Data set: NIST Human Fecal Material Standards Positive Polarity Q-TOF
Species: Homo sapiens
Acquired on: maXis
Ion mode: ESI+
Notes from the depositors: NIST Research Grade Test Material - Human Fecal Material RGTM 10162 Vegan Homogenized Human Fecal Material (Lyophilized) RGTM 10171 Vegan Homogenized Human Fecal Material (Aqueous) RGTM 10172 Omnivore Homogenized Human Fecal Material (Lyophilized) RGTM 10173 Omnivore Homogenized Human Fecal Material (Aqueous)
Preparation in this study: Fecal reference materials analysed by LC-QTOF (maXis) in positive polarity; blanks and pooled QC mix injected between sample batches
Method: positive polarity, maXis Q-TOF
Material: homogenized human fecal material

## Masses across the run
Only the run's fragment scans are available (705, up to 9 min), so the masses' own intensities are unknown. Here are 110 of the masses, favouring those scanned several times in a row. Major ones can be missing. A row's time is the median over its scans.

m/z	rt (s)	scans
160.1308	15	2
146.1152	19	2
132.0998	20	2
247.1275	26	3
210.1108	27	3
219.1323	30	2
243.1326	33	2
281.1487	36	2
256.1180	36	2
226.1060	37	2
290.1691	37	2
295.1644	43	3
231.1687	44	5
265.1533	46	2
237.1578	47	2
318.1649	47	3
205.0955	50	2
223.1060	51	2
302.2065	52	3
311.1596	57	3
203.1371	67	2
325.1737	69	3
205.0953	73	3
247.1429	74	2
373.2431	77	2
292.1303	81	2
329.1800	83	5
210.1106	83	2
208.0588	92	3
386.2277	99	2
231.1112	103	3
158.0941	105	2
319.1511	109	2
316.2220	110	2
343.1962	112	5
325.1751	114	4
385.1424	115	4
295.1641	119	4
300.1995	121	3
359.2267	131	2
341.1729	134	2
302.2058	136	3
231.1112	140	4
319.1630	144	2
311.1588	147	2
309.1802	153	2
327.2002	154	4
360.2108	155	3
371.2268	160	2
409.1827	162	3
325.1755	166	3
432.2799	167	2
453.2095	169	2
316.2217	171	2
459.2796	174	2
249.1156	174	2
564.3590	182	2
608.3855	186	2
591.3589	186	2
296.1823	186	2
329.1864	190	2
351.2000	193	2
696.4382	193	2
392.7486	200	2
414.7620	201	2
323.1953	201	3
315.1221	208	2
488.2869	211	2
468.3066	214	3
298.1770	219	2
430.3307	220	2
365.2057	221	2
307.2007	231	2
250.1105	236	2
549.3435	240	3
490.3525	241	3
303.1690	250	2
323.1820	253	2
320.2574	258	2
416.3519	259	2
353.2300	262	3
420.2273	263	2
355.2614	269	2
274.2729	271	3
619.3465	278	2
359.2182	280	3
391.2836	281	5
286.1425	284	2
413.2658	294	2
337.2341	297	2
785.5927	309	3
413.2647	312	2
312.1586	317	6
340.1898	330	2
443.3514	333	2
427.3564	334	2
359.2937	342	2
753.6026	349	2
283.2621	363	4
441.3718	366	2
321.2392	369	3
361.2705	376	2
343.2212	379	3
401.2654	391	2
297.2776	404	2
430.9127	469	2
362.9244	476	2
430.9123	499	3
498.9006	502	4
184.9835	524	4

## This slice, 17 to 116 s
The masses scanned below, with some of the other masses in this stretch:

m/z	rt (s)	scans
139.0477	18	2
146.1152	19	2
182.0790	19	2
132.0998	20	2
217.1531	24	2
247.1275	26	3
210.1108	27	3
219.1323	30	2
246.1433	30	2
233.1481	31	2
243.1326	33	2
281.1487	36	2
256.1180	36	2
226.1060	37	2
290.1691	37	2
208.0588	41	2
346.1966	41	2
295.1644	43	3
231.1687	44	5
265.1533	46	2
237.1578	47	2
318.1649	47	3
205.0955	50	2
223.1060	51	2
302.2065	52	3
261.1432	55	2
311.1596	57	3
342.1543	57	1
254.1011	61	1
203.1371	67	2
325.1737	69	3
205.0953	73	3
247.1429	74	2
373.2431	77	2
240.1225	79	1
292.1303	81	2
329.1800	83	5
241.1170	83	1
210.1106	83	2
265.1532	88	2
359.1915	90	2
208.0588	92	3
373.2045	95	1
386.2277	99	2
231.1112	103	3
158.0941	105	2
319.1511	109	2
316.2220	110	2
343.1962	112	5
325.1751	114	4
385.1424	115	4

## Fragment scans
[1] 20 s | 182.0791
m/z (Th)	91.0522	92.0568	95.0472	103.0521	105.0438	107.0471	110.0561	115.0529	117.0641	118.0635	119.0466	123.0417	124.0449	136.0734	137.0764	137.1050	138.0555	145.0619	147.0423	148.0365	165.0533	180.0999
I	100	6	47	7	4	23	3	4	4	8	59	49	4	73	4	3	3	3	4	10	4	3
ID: [M+H]+ of C9H11NO3: Tyrosine, NC(Cc1ccc(O)cc1)C(=O)O.
Peaks: m/z 148.0365 C8H6NO2+ | m/z 147.0423 C9H7O2+ (H2O + NH3 lost) | m/z 136.0734 C8H10NO+ tyrosine immonium | m/z 123.0417 C7H7O2+ (C2H5NO lost) | m/z 119.0466 C8H7O+ (CH5NO2 lost) | m/z 118.0635 C8H8N+ (CH2O2 + H2O lost) | m/z 107.0471 C7H7O+ hydroxybenzyl | m/z 103.0521 C8H7+ (CH5NO3 lost) | m/z 95.0472 C6H7O+ (C3H5NO2 lost) | m/z 91.0522 C7H7+ benzyl/tropylium
Structure candidates for C9H11NO3 [M+H]+, most likely first: Tyrosine, NC(Cc1ccc(O)cc1)C(=O)O 0.90 | not listed 0.10

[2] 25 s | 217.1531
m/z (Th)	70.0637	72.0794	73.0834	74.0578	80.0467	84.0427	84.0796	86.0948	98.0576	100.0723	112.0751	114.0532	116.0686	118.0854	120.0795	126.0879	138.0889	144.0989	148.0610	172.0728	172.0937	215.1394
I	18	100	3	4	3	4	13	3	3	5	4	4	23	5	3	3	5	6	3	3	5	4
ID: C10H21N2O3+; most likely C10H20N2O3 as [M+H]+. No structure assigned. Class: Carboxylic acids and derivatives.
Peaks: m/z 172.0937 C8H14NO3+ (C2H7N lost) | m/z 144.0989 C7H14NO2+ (C3H7NO lost) | m/z 138.0889 C8H12NO+ | m/z 118.0854 C5H12NO2+ (C5H9NO lost) | m/z 116.0686 C5H10NO2+ | m/z 84.0796 C5H10N+ | m/z 84.0427 C4H6NO+ | m/z 72.0794 C4H10N+ | m/z 70.0637 C4H8N+
Structure candidates for C10H20N2O3 [M+H]+, most likely first: Valylvaline, CC(C)C(N)C(=O)NC(C(=O)O)C(C)C 0.16 | not listed 0.84

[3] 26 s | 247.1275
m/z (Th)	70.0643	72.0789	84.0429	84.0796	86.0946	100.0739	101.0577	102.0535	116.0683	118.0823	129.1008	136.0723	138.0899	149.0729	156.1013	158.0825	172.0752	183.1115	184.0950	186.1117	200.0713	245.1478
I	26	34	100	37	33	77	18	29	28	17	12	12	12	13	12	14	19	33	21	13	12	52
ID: C10H19N2O5+; most likely C10H18N2O5 as [M+H]+. No structure assigned. Class: Carboxylic acids and derivatives.
Peaks: m/z 186.1117 C9H16NO3+ (CH3NO2 lost) | m/z 184.0950 C9H14NO3+ (CH5NO2 lost) | m/z 183.1115 C9H15N2O2+ (CH2O2 + H2O lost) | m/z 156.1013 C8H14NO2+ (C2H5NO3 lost) | m/z 138.0899 C8H12NO+ | m/z 129.1008 C6H13N2O+ | m/z 116.0683 C5H10NO2+ | m/z 102.0535 C4H8NO2+ | m/z 101.0577 C5H9O2+ | m/z 100.0739 C5H10NO+ | m/z 86.0946 C5H12N+ | m/z 84.0796 C5H10N+ | m/z 84.0429 C4H6NO+ | m/z 72.0789 C4H10N+ | m/z 70.0643 C4H8N+

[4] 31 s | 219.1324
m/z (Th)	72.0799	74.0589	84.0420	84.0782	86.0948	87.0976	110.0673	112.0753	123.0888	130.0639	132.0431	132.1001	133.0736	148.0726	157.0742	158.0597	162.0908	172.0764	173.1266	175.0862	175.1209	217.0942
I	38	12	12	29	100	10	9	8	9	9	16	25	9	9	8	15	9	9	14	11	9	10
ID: Composition C9H19N2O4+; not identified further. Class: Carboxylic acids and derivatives.
Peaks: m/z 173.1266 C8H17N2O2+ (CH2O2 lost) | m/z 148.0726 C9H10NO+ | m/z 133.0736 C8H9N2+ | m/z 132.1001 C6H14NO2+ (C3H5NO2 lost) | m/z 130.0639 C9H8N+ | m/z 123.0888 C7H11N2+ | m/z 112.0753 C6H10NO+ | m/z 86.0948 C5H12N+ | m/z 84.0420 C4H6NO+ | m/z 74.0589 C3H8NO+ | m/z 72.0799 C4H10N+

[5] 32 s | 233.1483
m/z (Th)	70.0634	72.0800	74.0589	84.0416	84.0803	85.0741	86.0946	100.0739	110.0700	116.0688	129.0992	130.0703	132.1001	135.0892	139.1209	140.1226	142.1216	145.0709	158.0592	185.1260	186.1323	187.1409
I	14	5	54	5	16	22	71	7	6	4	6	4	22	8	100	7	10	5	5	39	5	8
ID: C10H21N2O4+; most likely C10H20N2O4 as [M+H]+. No structure assigned. Class: Carboxylic acids and derivatives.
Peaks: m/z 187.1409 C9H19N2O2+ (CH2O2 lost) | m/z 185.1260 C9H17N2O2+ (CH4O2 lost) | m/z 142.1216 C8H16NO+ (C2H5NO3 lost) | m/z 139.1209 C8H15N2+ (C2H6O4 lost) | m/z 135.0892 C8H11N2+ | m/z 132.1001 C6H14NO2+ | m/z 129.0992 C6H13N2O+ | m/z 116.0688 C5H10NO2+ | m/z 100.0739 C5H10NO+ | m/z 86.0946 C5H12N+ | m/z 85.0741 C4H9N2+ | m/z 84.0803 C5H10N+ | m/z 74.0589 C3H8NO+ | m/z 72.0800 C4H10N+ | m/z 70.0634 C4H8N+

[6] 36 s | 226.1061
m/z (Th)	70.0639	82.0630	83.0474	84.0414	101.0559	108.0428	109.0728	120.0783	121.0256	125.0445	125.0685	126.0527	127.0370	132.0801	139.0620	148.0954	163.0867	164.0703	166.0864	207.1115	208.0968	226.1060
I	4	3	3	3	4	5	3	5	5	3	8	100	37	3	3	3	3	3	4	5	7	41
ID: C11H16NO4+; most likely C11H15NO4 as [M+H]+. No structure assigned.
Peaks: m/z 226.1060 C11H16NO4+ (precursor) | m/z 127.0370 C6H7O3+ (C5H9NO lost) | m/z 126.0527 C6H8NO2+ | m/z 121.0256 C7H5O2+ | m/z 108.0428 C6H6NO+
Structure candidates for C11H15NO4 [M+H]+, most likely first: 5-(3-hydroxy-2-methyl-4-oxo-1-pyridinyl)pentanoic acid, Cc1c(O)c(=O)ccn1CCCCC(=O)O 0.22 | not listed 0.78

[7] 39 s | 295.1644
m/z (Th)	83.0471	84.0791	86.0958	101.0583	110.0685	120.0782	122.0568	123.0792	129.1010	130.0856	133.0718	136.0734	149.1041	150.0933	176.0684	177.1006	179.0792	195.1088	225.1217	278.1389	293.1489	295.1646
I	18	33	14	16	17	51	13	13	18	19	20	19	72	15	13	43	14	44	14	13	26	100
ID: Best ion formula, uncertain: C15H23N2O4+.
Peaks: m/z 295.1646 C15H23N2O4+ (precursor) | m/z 225.1217 C11H17N2O3+ (C4H6O lost) | m/z 195.1088 C10H15N2O2+ | m/z 179.0792 C9H11N2O2+ | m/z 177.1006 C10H13N2O+ | m/z 176.0684 C10H10NO2+ | m/z 149.1041 C9H13N2+ | m/z 136.0734 C8H10NO+ | m/z 130.0856 C6H12NO2+ | m/z 129.1010 C6H13N2O+ | m/z 123.0792 C8H11O+ | m/z 101.0583 C5H9O2+ | m/z 86.0958 C5H12N+ | m/z 84.0791 C5H10N+ | m/z 83.0471 C5H7O+

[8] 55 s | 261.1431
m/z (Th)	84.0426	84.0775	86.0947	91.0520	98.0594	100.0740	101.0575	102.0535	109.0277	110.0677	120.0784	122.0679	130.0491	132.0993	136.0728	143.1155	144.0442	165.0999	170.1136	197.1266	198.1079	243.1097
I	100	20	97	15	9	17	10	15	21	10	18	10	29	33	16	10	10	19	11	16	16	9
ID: Tentatively gamma-Glutamylleucine, CC(C)CC(NC(=O)CCC(N)C(=O)O)C(=O)O or a related isomer (C11H20N2O5, [M+H]+). Class: Carboxylic acids and derivatives.
Peaks: m/z 197.1266 C10H17N2O2+ (CH2O2 + H2O lost) | m/z 165.0999 C9H13N2O+ | m/z 144.0442 C9H6NO+ | m/z 143.1155 C7H15N2O+ | m/z 136.0728 C8H10NO+ | m/z 132.0993 C6H14NO2+ | m/z 130.0491 C5H8NO3+ | m/z 109.0277 C6H5O2+ | m/z 102.0535 C4H8NO2+ | m/z 101.0575 C5H9O2+ | m/z 100.0740 C5H10NO+ | m/z 98.0594 C5H8NO+ | m/z 91.0520 C7H7+ | m/z 86.0947 C5H12N+ | m/z 84.0426 C4H6NO+
Structure candidates for C11H20N2O5 [M+H]+, most likely first: gamma-Glutamylleucine, CC(C)CC(NC(=O)CCC(N)C(=O)O)C(=O)O 0.41 | gamma-Glu-Ile, CCC(C)C(NC(=O)CCC(N)C(=O)O)C(=O)O 0.18 | 2-[[(4S)-4-amino-4-carboxybutanoyl]amino]hexanoic acid, CCCCC(NC(=O)CCC(N)C(=O)O)C(=O)O 0.05 | Glu-Leu, CC(C)CC(NC(=O)C(N)CCC(=O)O)C(=O)O 0.03 | not listed 0.33

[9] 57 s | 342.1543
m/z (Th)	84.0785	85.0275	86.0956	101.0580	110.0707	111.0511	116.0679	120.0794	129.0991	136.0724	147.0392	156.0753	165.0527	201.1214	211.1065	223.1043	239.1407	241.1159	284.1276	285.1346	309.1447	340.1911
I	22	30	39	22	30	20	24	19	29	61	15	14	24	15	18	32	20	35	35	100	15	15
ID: Small ions: 116.0679 C5H10NO2+, 86.0956 C5H12N+, 84.0785 C5H10N+. Commonly read as 86.0956 (leucine or isoleucine immonium), 84.0785 (lysine or pipecolate immonium), though other structures fit.

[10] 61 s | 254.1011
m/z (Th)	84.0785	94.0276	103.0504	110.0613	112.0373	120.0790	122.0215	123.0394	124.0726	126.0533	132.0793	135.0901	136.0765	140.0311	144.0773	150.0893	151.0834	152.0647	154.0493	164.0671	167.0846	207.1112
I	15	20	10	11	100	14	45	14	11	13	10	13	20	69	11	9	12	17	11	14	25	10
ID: Best ion formula, uncertain: C12H16NO5+.
Peaks: m/z 154.0493 C7H8NO3+ | m/z 150.0893 C9H12NO+ | m/z 140.0311 C6H6NO3+ | m/z 132.0793 C9H10N+ | m/z 126.0533 C6H8NO2+ | m/z 122.0215 C6H4NO2+ | m/z 112.0373 C5H6NO2+ | m/z 94.0276 C5H4NO+ | m/z 84.0785 C5H10N+

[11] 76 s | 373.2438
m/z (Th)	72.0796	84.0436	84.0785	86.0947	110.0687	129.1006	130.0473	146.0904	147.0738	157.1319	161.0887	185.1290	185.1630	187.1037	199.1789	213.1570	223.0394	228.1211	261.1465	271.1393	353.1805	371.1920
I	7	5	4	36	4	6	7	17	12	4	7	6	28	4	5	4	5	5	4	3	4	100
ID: Best ion formula, uncertain: C17H33N4O5+.

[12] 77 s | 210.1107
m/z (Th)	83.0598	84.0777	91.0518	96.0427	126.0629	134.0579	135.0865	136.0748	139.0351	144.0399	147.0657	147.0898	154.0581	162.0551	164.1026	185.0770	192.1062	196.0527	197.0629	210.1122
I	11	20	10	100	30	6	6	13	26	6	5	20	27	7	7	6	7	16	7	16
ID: Best ion formula, uncertain: C11H16NO3+. A better scan would help confirm this.

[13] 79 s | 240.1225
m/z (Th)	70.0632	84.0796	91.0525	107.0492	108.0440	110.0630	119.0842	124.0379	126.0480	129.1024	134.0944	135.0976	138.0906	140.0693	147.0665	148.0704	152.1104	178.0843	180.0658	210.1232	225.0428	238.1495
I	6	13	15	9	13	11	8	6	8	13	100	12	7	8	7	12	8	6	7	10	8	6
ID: Tentative formulas, best first: C12H18NO4+, score 0.57. Under C12H18NO4+: fragment formulas: 178.0843 C10H12NO2+, 140.0693 C7H10NO2+, 138.0906 C8H12NO+, 134.0944 C9H12N+, 124.0379 C6H6NO2+, 119.0842 C9H11+, 108.0440 C6H6NO+, 107.0492 C7H7O+, 91.0525 C7H7+, 84.0796 C5H10N+, 70.0632 C4H8N+.

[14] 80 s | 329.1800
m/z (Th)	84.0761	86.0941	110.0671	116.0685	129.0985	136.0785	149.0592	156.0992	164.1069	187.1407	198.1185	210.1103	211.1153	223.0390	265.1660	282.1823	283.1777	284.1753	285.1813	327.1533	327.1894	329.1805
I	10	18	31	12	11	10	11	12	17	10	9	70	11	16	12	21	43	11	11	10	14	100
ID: Small ions: 116.0685 C5H10NO2+, 86.0941 C5H12N+. Commonly read as 86.0941 (leucine or isoleucine immonium), though other structures fit.

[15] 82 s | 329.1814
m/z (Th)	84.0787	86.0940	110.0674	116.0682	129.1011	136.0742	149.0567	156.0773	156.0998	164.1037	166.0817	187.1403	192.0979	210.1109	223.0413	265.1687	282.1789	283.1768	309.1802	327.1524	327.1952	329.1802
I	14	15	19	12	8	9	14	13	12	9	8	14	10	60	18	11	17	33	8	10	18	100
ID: Small ions: 116.0682 C5H10NO2+, 86.0940 C5H12N+, 84.0787 C5H10N+. Commonly read as 86.0940 (leucine or isoleucine immonium), 84.0787 (lysine or pipecolate immonium), though other structures fit.

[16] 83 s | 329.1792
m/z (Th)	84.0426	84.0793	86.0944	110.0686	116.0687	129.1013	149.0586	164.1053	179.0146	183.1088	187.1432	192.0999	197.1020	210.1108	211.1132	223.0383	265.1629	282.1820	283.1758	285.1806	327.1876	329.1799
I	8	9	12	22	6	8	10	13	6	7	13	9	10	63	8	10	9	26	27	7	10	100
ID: Precursor loses CH2O2 + H2O to 265.1629. Small ions: 116.0687 C5H10NO2+, 86.0944 C5H12N+, 84.0793 C5H10N+. Commonly read as 86.0944 (leucine or isoleucine immonium), 84.0793 (lysine or pipecolate immonium), though other structures fit.

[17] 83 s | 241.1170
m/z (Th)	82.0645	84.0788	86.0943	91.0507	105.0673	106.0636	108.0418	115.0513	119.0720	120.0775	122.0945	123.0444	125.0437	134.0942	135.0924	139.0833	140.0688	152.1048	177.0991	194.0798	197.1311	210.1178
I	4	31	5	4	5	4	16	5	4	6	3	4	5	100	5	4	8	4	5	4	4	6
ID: Tentative formulas, best first: C11H17N2O4+, score 0.43. Small ions: 84.0788 C5H10N+. Commonly read as 84.0788 (lysine or pipecolate immonium), though other structures fit.

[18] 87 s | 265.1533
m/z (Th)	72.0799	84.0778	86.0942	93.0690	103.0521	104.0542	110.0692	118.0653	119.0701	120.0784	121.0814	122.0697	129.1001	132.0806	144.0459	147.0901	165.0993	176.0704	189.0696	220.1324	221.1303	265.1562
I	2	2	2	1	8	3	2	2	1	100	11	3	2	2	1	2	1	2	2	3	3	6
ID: Likely Phenylalanylvaline, CC(C)C(NC(=O)C(N)Cc1ccccc1)C(=O)O or a close isomer (C14H20N2O3, [M+H]+).
Peaks: m/z 103.0521 C8H7+

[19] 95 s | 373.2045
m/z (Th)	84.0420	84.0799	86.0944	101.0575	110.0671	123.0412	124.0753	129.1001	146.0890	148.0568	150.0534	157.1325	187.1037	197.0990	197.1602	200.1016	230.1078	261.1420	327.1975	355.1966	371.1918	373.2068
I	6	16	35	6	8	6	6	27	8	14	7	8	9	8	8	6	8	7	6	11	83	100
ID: Best ion formula, uncertain: C16H29N4O6+. A better scan would help confirm this.
Peaks: m/z 373.2068 C16H29N4O6+ (precursor) | m/z 355.1966 C16H27N4O5+ (H2O lost) | m/z 327.1975 C15H27N4O4+ (CH2O2 lost) | m/z 261.1420 C11H21N2O5+ | m/z 200.1016 C8H14N3O3+ | m/z 197.0990 C7H17O6+ | m/z 157.1325 C8H17N2O+ | m/z 150.0534 C8H8NO2+ | m/z 129.1001 C6H13N2O+ | m/z 124.0753 C7H10NO+ | m/z 101.0575 C5H9O2+ | m/z 86.0944 C5H12N+ | m/z 84.0799 C5H10N+

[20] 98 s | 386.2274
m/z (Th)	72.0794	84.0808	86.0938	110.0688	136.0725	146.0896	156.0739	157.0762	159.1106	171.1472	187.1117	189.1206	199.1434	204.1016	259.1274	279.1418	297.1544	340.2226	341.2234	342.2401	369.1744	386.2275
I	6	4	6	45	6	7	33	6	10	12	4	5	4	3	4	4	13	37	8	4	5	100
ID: Best ion formula, uncertain: C18H32N3O6+. A better scan would help confirm this.
Peaks: m/z 386.2275 C18H32N3O6+ (precursor) | m/z 340.2226 C17H30N3O4+ (CH2O2 lost) | m/z 259.1274 C11H19N2O5+ | m/z 204.1016 C12H14NO2+ | m/z 199.1434 C10H19N2O2+ | m/z 189.1206 C8H17N2O3+ | m/z 171.1472 C9H19N2O+ | m/z 159.1106 C7H15N2O2+ | m/z 156.0739 C6H10N3O2+ | m/z 146.0896 C5H12N3O2+ | m/z 110.0688 C5H8N3+ | m/z 86.0938 C5H12N+ | m/z 84.0808 C5H10N+ | m/z 72.0794 C4H10N+

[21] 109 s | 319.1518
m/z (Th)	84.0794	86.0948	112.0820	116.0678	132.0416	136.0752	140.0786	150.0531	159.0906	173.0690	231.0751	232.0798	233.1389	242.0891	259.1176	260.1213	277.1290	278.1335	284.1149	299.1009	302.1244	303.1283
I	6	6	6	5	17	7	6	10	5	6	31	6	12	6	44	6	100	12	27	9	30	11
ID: Best ion formula, uncertain: C14H19N6O3+. A better scan would help confirm this.
Peaks: m/z 302.1244 C14H16N5O3+ (NH3 lost) | m/z 277.1290 C13H17N4O3+ (CH2N2 lost) | m/z 259.1176 C13H15N4O2+ (CH4N2O lost) | m/z 242.0891 C13H12N3O2+ (CH7N3O lost) | m/z 233.1389 C12H17N4O+ (C2H2N2O2 lost) | m/z 231.0751 C12H11N2O3+ (C2H8N4 lost) | m/z 173.0690 C10H9N2O+ | m/z 159.0906 C10H11N2+ | m/z 150.0531 C8H8NO2+ | m/z 136.0752 C8H10NO+ | m/z 86.0948 C5H12N+ | m/z 84.0794 C5H10N+

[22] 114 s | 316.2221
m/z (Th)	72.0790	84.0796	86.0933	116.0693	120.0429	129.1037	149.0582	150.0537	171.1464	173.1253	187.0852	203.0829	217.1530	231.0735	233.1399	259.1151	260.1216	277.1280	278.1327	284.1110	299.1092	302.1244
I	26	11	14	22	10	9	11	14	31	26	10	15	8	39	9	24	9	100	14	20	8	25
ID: Composition C15H30N3O4+; not identified further. A better scan would help confirm this. Some main peaks are unassigned, so the spectrum may be mixed.

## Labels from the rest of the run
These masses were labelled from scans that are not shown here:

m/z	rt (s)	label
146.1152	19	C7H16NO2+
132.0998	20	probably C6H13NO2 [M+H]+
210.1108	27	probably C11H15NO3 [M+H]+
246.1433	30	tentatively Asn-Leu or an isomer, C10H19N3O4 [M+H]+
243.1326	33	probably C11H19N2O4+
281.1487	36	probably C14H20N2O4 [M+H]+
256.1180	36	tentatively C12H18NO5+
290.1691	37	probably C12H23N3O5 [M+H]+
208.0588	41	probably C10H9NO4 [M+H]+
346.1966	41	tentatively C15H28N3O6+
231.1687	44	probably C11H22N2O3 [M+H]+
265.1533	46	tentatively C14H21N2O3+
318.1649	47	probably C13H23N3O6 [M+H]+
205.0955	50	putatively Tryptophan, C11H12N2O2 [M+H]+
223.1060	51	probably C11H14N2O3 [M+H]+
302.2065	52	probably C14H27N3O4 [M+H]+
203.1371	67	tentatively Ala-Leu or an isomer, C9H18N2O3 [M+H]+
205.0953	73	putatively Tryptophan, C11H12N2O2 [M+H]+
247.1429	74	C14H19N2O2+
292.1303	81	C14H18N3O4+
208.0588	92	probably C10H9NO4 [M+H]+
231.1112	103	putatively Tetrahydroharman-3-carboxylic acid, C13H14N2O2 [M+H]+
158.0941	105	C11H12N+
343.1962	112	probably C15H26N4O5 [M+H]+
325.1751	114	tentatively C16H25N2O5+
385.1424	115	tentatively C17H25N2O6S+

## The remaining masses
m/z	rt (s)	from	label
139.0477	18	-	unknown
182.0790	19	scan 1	Tyrosine, C9H11NO3 [M+H]+
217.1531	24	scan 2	probably C10H20N2O3 [M+H]+
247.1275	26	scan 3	probably C10H18N2O5 [M+H]+
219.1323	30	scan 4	C9H19N2O4+
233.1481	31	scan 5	probably C10H20N2O4 [M+H]+
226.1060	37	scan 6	probably C11H15NO4 [M+H]+
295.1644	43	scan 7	tentatively C15H23N2O4+
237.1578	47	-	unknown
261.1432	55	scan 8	tentatively gamma-Glutamylleucine or an isomer, C11H20N2O5 [M+H]+
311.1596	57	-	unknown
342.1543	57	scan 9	unknown
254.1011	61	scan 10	tentatively C12H16NO5+
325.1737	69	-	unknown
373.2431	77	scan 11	tentatively C17H33N4O5+
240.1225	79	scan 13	unknown
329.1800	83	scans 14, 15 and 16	unknown
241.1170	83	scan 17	unknown
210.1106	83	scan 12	tentatively C11H16NO3+
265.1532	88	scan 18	likely Phenylalanylvaline or an isomer, C14H20N2O3 [M+H]+
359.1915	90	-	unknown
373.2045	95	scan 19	tentatively C16H29N4O6+
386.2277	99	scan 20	tentatively C18H32N3O6+
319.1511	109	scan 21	tentatively C14H19N6O3+
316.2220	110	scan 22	probably C15H30N3O4+ (the spectrum may be mixed)